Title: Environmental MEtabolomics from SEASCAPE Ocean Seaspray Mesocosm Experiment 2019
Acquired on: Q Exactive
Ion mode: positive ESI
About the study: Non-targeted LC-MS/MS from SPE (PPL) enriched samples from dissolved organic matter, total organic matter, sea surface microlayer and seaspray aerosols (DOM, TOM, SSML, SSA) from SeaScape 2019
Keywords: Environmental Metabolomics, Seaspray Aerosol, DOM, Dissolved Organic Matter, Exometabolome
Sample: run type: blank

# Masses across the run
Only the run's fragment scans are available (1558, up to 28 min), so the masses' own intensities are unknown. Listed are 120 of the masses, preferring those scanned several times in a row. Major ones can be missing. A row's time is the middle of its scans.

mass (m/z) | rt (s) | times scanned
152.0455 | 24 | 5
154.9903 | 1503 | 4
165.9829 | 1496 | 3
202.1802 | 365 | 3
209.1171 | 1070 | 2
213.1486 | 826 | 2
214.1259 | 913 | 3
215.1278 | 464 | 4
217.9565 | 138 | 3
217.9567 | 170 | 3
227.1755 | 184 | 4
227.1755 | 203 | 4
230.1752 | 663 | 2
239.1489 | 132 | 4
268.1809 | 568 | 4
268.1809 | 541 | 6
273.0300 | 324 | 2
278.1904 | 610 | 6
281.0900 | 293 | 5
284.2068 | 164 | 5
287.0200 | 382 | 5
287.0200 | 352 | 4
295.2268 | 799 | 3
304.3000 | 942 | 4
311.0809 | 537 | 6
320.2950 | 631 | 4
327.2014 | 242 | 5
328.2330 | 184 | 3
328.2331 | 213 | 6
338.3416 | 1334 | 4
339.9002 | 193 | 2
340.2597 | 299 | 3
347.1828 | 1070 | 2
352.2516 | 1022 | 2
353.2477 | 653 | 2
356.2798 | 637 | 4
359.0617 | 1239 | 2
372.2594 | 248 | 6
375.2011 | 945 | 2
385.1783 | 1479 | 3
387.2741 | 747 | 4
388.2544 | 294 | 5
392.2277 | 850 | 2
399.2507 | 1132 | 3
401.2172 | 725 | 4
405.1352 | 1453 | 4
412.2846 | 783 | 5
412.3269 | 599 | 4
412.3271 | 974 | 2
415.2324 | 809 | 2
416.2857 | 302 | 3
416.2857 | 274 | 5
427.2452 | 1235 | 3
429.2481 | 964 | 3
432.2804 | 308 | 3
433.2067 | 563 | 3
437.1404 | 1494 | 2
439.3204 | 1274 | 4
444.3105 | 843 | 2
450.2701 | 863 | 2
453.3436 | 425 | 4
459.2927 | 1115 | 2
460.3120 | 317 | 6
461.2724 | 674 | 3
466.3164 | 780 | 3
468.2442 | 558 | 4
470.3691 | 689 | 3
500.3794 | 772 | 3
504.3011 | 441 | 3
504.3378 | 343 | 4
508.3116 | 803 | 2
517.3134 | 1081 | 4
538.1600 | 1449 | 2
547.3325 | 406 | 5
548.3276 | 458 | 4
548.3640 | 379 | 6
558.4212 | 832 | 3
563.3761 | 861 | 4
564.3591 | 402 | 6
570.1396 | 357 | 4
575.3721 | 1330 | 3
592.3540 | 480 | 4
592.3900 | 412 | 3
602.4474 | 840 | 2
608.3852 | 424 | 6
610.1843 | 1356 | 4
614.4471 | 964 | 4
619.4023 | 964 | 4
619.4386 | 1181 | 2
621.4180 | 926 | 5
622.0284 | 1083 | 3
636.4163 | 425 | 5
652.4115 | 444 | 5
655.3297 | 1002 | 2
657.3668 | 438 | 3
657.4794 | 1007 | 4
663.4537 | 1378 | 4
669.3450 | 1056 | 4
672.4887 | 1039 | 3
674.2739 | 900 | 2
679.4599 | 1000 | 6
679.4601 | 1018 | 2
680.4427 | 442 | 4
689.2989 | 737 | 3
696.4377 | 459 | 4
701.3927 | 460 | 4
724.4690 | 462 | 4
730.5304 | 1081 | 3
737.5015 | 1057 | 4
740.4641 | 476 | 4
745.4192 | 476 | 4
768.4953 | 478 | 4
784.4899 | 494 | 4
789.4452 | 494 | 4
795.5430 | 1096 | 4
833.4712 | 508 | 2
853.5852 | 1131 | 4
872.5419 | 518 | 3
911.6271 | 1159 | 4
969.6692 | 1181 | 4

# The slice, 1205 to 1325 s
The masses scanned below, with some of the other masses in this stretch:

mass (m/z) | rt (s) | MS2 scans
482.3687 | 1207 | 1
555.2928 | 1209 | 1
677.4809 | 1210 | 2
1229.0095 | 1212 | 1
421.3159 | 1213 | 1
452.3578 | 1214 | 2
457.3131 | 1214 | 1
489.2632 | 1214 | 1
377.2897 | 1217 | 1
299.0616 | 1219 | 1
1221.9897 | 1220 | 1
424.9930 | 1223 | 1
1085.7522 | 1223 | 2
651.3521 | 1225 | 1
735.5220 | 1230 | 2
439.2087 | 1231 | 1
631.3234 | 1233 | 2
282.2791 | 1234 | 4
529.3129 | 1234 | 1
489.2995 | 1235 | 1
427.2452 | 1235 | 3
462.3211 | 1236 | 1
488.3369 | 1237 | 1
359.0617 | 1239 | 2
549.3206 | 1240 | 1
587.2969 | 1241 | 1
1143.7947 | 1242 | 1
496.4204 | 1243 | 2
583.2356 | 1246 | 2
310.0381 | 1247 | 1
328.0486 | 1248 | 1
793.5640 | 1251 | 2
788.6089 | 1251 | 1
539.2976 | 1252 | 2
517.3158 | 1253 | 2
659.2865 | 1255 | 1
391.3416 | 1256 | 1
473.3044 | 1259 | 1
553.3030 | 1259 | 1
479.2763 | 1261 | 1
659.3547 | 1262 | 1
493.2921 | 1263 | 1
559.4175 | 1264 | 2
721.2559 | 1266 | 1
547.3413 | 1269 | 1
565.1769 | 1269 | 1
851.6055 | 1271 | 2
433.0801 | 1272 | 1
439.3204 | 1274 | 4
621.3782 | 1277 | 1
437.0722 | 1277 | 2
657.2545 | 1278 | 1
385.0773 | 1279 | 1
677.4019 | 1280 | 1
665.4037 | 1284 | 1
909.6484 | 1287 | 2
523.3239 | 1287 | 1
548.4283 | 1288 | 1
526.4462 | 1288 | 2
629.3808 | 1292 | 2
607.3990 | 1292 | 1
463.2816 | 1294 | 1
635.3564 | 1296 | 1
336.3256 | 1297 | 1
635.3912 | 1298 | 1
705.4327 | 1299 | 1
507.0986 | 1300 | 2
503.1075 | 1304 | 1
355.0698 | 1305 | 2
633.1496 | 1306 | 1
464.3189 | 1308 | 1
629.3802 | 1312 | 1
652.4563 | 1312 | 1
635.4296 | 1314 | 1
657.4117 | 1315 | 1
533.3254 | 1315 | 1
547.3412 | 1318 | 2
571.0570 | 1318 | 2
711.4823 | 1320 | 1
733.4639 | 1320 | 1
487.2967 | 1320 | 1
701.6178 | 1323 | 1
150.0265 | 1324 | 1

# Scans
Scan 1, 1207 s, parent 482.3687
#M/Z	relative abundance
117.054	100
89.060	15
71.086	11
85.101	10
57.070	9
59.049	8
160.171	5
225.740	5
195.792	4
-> By mass alone: 117.054 C5H9O3+, 89.060 C4H9O2+, 85.101 C6H13+, 71.086 C5H11+, 57.070 C4H9+. Candidate ion formulas, none certain: C24H52NO8+, score 0.86. The first would be C24H48O8 as [M+NH4]+.

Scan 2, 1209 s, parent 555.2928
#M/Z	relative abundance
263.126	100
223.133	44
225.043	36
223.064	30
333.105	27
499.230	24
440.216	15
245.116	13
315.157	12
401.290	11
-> Precursor loses C4H8 to 499.230. Tentative composition C30H44NaO8+. Estimated probability 0.61.

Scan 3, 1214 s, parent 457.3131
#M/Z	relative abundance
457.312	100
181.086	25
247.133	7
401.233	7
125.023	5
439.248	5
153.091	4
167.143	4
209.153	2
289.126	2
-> Tentatively CCCCCCCCCCCCOCCOCCOCCOCCOCC(=O)OC or a related isomer (C23H46O7, [M+Na]+). Estimated probability 0.55. Likely class: Carboxylic acids and derivatives. This ion alone may not settle the call.

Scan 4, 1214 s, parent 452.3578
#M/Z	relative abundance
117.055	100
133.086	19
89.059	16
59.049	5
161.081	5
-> Elutes with scan 3, and the two masses fit one molecule, C23H46O7, as [M+Na]+ there and [M+NH4]+ here. Tentatively CCCCCCCCCCCCOCCOCCOCCOCCOCC(=O)OC or a related isomer (C23H46O7, [M+NH4]+). Estimated probability 0.62. Likely class: Carboxylic acids and derivatives.

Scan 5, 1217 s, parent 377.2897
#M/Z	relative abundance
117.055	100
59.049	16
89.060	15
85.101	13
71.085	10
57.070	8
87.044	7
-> C20H41O6+; most likely C20H40O6 as [M+H]+. No structure assigned. Estimated probability 0.99. Likely class: Carboxylic acids and derivatives.
Ranked candidates for C20H40O6 [M+H]+: CCCCCCCCCCCOCCOCCOCCOCC(=O)OC (in silico), p=15% | none of these, p=85%

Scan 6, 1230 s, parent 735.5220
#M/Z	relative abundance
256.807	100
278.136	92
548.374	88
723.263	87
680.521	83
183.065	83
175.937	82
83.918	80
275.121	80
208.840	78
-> Tentative composition C37H76NaO12+. This ion alone may not settle the call.

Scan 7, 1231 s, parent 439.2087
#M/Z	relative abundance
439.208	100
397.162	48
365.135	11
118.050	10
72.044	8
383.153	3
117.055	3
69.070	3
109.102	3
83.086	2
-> Precursor loses C3H6 to 397.162. Tentative composition C24H32NaO6+. Estimated probability 0.51.

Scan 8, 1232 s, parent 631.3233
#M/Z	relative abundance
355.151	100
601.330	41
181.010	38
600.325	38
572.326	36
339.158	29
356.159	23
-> Tentative composition C36H48NaO8+. This scan alone may not settle the call.

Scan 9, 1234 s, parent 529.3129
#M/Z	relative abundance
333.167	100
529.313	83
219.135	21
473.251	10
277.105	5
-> Precursor loses C4H8 to 473.251. Candidate ion formulas, none certain: C29H46NaO7+, score 0.48.

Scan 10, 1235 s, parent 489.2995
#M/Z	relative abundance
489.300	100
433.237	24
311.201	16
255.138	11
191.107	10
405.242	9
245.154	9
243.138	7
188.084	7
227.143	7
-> Precursor loses C4H8 to 433.237. Tentative composition C32H41O4+. Estimated probability 0.67.

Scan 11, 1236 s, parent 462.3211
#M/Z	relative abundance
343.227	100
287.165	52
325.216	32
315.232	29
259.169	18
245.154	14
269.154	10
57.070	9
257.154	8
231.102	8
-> C27H44NO5+; most likely C27H40O5 as [M+NH4]+. No structure assigned. Estimated probability 0.95.

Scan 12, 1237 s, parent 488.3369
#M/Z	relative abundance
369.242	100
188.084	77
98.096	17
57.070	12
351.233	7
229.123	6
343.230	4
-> Tentative composition C29H46NO5+. Estimated probability 0.81.
Ranked candidates: CC(C)C(N)C(O)OC1CCC2(C)C(CCC3C2CCC2(C)C(c4ccc(=O)oc4)CCC32O)C1 as [M+H]+, p=10% | COC(=O)C1(C)CCCC2(C)C1CCC13c4c(OC)ccc(OC)c4C(CC21)C(C(C)C)C3O as [M+NH4]+, p=4% | none of these, p=86%

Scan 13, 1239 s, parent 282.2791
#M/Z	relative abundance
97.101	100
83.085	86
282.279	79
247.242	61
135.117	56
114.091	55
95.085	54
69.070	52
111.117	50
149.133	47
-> Precursor loses H2O + NH3 to 247.242. Tentatively the lipid FA 18:1 amide (C18H35NO, [M+H]+). Estimated probability 0.52.

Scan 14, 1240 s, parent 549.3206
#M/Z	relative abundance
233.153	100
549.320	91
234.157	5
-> Candidate ion formulas, none certain: C26H49N2O8S+, score 0.38.

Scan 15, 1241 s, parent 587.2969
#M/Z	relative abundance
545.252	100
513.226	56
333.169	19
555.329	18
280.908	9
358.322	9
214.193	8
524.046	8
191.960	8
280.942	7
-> Tentative composition C34H44NaO7+. This scan alone may not settle the call. Estimated probability 0.72.

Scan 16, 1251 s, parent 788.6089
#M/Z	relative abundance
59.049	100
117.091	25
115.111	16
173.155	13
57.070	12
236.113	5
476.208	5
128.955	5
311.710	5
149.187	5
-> Tentative composition C40H86NO13+. This scan alone may not settle the call. Estimated probability 0.79.

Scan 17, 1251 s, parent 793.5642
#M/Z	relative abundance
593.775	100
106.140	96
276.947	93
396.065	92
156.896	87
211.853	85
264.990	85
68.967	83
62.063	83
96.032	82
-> Tentative composition C40H82NaO13+. This ion alone may not settle the call.

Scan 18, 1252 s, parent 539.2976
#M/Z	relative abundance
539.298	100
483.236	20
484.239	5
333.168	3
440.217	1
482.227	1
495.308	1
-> Precursor loses C4H8 to 483.236. C30H44NaO7+; most likely C30H44O7 as [M+Na]+. No structure assigned. Estimated probability 0.82.

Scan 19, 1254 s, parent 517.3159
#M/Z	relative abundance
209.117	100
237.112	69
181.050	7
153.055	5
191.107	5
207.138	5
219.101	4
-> Elutes with scan 18, and together they fit one molecule, C30H44O7, as [M+Na]+ there and [M+H]+ here. That would make the ion C30H45O7+.

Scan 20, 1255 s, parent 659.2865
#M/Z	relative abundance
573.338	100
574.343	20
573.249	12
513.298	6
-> Tentative composition C33H50NaO8P2+. This ion alone may not settle the call.

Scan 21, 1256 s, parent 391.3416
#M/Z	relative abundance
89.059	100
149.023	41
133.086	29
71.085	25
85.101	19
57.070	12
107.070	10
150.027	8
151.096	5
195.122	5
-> Tentatively 2-[2-[2-(2-tetradecoxyethoxy)ethoxy]ethoxy]ethanol, CCCCCCCCCCCCCCOCCOCCOCCOCCO or a related isomer (C22H46O5, [M+H]+). Estimated probability 0.63. Likely class: Organooxygen compounds.

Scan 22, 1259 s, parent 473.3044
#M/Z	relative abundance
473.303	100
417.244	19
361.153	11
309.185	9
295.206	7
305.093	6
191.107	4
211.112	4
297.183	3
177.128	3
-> Unassigned.

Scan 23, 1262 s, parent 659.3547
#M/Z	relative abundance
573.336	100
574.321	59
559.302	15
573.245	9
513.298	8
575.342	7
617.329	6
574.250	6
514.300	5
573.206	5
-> Tentative composition C38H52NaO8+. This ion alone may not settle the call.

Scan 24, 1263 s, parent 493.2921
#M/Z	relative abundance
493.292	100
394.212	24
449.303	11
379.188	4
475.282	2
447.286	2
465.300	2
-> Precursor loses CO2 to 449.303. Tentative composition C29H42NaO5+. Estimated probability 0.61.
Ranked candidates for C29H42O5 [M+Na]+: Camphoratin G, C=C(CCC(C)C1CCC2C3=C(C(=O)CC21C)C1(C)CCC(=O)C(C)C1CC3O)C(C)C(=O)O, p=13% | Zhankuic acid b, C=C(CCC(C)C1CCC2C3=C(C(=O)CC21C)C1(C)CCC(O)C(C)C1CC3=O)C(C)C(=O)O, p=5% | none of these, p=82%

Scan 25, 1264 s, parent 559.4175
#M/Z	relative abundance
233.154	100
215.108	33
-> C29H60NaO8+; most likely C29H60O8 as [M+Na]+. No structure assigned. Estimated probability 0.88. Likely class: Organooxygen compounds. This ion alone may not settle the call.

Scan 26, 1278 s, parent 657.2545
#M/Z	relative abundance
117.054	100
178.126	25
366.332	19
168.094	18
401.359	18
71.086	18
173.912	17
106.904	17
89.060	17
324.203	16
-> By mass alone: 117.054 C5H9O3+, 89.060 C4H9O2+, 71.086 C5H11+.

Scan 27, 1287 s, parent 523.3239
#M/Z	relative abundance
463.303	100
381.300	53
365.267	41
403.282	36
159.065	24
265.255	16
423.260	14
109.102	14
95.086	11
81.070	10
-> Precursor loses C2H4O2 to 463.303. C27H48NaO8+; most likely C27H48O8 as [M+Na]+. No structure assigned. Estimated probability 0.97.

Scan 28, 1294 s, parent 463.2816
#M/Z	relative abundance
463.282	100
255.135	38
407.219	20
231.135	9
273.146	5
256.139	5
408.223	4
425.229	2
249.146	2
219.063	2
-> C28H40NaO4+; most likely C28H40O4 as [M+Na]+. No structure assigned. Estimated probability 0.98. Likely class: Prenol lipids.
Ranked candidates for C28H40O4 [M+Na]+: CCCCCC=CC(C)=CC=CC(=O)OC1CCC2C(O)c3occ(C)c3CC2(C)C1C, p=6% | CCCCCC=CC(C)=CC=CC(=O)OC1CCC2C(=O)C(=O)C(=C(C)C)CC2(C)C1C (in silico), p=6% | none of these, p=88%

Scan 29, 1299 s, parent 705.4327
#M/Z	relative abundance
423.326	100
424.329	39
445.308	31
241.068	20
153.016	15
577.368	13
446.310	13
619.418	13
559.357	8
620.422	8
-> Tentative composition C41H62NaO8+. Estimated probability 0.64.

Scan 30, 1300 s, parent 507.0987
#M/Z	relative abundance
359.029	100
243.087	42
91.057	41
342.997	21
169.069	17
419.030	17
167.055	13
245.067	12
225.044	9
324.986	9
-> Reads as siloxane background ion. Estimated probability 0.95.

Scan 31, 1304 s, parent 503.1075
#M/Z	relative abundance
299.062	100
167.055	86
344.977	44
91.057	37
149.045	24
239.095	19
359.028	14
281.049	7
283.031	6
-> Reads as siloxane background ion. Estimated probability 0.95.

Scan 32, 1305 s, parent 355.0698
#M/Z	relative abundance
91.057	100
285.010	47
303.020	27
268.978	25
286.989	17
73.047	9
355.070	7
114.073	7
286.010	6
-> Reads as siloxane background ion. Estimated probability 0.95.

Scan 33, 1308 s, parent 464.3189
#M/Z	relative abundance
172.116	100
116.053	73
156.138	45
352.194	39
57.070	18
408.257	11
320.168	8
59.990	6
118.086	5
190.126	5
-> Precursor loses C4H8 to 408.257. C27H46NO3S+; most likely C27H45NO3S as [M+H]+. No structure assigned. Estimated probability 0.76.

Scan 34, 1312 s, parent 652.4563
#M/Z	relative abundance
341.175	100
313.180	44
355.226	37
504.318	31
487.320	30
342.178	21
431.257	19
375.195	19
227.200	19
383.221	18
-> Unknown.

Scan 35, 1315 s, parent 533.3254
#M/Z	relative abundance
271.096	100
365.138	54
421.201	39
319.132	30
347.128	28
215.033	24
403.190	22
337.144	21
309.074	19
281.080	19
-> Candidate ion formulas, none certain: C26H49N2O7S+, score 0.69. The first would be C26H45NO7S as [M+NH4]+.

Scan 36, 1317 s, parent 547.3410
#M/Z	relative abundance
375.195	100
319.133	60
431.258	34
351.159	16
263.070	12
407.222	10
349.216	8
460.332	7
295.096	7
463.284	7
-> Candidate ion formulas, none certain: C35H47O5+, score 0.71.

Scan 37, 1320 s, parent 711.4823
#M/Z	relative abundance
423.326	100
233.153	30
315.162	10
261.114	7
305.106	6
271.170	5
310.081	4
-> C43H67O8+; most likely C43H66O8 as [M+H]+. No structure assigned. This ion alone may not settle the call. Estimated probability 0.75.

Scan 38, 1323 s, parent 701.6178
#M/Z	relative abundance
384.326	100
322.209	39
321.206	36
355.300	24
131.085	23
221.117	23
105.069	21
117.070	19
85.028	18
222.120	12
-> By mass alone: 131.085 C10H11+, 117.070 C9H9+, 105.069 C8H9+, 85.028 C4H5O2+.

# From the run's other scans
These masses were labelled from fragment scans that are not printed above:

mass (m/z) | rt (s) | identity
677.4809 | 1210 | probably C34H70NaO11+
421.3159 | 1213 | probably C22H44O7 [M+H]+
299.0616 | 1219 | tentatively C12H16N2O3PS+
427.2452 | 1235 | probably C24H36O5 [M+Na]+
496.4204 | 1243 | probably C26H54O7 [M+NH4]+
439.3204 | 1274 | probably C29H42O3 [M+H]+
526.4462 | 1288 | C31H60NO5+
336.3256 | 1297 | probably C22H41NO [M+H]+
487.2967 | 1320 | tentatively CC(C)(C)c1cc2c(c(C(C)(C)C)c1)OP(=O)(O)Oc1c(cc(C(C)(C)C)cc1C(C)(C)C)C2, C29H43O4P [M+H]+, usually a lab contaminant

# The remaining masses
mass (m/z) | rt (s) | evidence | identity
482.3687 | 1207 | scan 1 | unassigned
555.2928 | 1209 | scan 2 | tentatively C30H44NaO8+
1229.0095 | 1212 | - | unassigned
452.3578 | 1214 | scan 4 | tentatively CCCCCCCCCCCCOCCOCCOCCOCCOCC(=O)OC or an isomer, C23H46O7 [M+NH4]+, usually a lab contaminant
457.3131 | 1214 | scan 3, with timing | probably [M+Na]+ of the molecule that gives 452.3578 (tentatively CCCCCCCCCCCCOCCOCCOCCOCCOCC(=O)OC or an isomer), usually a lab contaminant
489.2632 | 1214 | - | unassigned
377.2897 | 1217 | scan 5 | probably C20H40O6 [M+H]+
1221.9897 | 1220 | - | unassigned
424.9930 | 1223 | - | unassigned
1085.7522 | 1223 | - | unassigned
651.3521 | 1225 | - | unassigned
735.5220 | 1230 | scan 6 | tentatively C37H76NaO12+
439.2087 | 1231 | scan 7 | tentatively C24H32NaO6+
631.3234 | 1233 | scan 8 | tentatively C36H48NaO8+
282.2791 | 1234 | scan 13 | tentatively FA 18:1 amide, C18H35NO [M+H]+, usually a lab contaminant
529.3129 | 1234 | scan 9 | unassigned
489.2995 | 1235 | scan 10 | tentatively C32H41O4+
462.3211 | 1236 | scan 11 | probably C27H40O5 [M+NH4]+
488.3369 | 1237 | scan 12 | tentatively C29H46NO5+
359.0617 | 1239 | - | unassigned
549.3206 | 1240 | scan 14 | unassigned
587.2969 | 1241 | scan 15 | tentatively C34H44NaO7+
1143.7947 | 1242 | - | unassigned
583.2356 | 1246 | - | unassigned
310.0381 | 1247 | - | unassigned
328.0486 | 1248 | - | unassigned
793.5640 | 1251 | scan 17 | tentatively C40H82NaO13+
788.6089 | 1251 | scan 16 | tentatively C40H86NO13+
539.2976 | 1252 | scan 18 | probably C30H44O7 [M+Na]+
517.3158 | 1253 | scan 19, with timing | probably [M+H]+ of the molecule that gives 539.2976 (C30H44O7)
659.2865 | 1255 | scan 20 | tentatively C33H50NaO8P2+
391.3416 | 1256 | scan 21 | tentatively 2-[2-[2-(2-tetradecoxyethoxy)ethoxy]ethoxy]ethanol or an isomer, C22H46O5 [M+H]+, usually a lab contaminant
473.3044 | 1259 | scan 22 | unassigned
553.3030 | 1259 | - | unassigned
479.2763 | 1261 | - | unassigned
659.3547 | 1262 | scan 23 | tentatively C38H52NaO8+
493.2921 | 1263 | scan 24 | tentatively C29H42NaO5+
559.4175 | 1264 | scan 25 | probably C29H60O8 [M+Na]+
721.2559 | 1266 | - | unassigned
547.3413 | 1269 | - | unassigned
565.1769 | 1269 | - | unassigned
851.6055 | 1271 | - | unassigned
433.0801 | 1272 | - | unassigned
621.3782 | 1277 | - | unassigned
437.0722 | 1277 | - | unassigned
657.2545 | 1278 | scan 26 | unassigned
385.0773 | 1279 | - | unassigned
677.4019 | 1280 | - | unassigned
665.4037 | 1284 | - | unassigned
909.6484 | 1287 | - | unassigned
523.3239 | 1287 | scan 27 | probably C27H48O8 [M+Na]+
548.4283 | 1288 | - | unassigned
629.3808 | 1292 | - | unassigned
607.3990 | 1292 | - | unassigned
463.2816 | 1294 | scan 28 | probably C28H40O4 [M+Na]+
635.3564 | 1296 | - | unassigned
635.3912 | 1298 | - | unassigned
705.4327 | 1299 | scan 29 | tentatively C41H62NaO8+
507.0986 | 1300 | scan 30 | probably a siloxane background ion
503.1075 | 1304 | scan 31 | probably a siloxane background ion
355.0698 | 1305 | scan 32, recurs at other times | probably a siloxane background ion (perhaps background, or a peak's tail)
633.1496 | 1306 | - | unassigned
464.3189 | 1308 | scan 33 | probably C27H45NO3S [M+H]+
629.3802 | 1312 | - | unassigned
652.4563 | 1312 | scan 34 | unassigned
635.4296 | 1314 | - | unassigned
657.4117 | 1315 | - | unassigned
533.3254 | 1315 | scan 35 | unassigned
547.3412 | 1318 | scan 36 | unassigned
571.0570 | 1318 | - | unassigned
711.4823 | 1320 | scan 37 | probably C43H66O8 [M+H]+
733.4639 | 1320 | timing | probably [M+Na]+ of the molecule that gives 711.4823 (C43H66O8)
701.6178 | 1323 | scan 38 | unassigned
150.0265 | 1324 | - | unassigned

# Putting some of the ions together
- At 1214 s, 2 masses probably come from one molecule, tentatively CCCCCCCCCCCCOCCOCCOCCOCCOCC(=O)OC or an isomer (C23H46O7), usually a lab contaminant: 452.3578 [M+NH4]+ and 457.3131 [M+Na]+.
- At 1252 s, 2 masses probably come from one molecule, C30H44O7: 539.2976 [M+Na]+ and 517.3158 [M+H]+.
- At 1320 s, 2 masses probably come from one molecule, C43H66O8: 711.4823 [M+H]+ and 733.4639 [M+Na]+.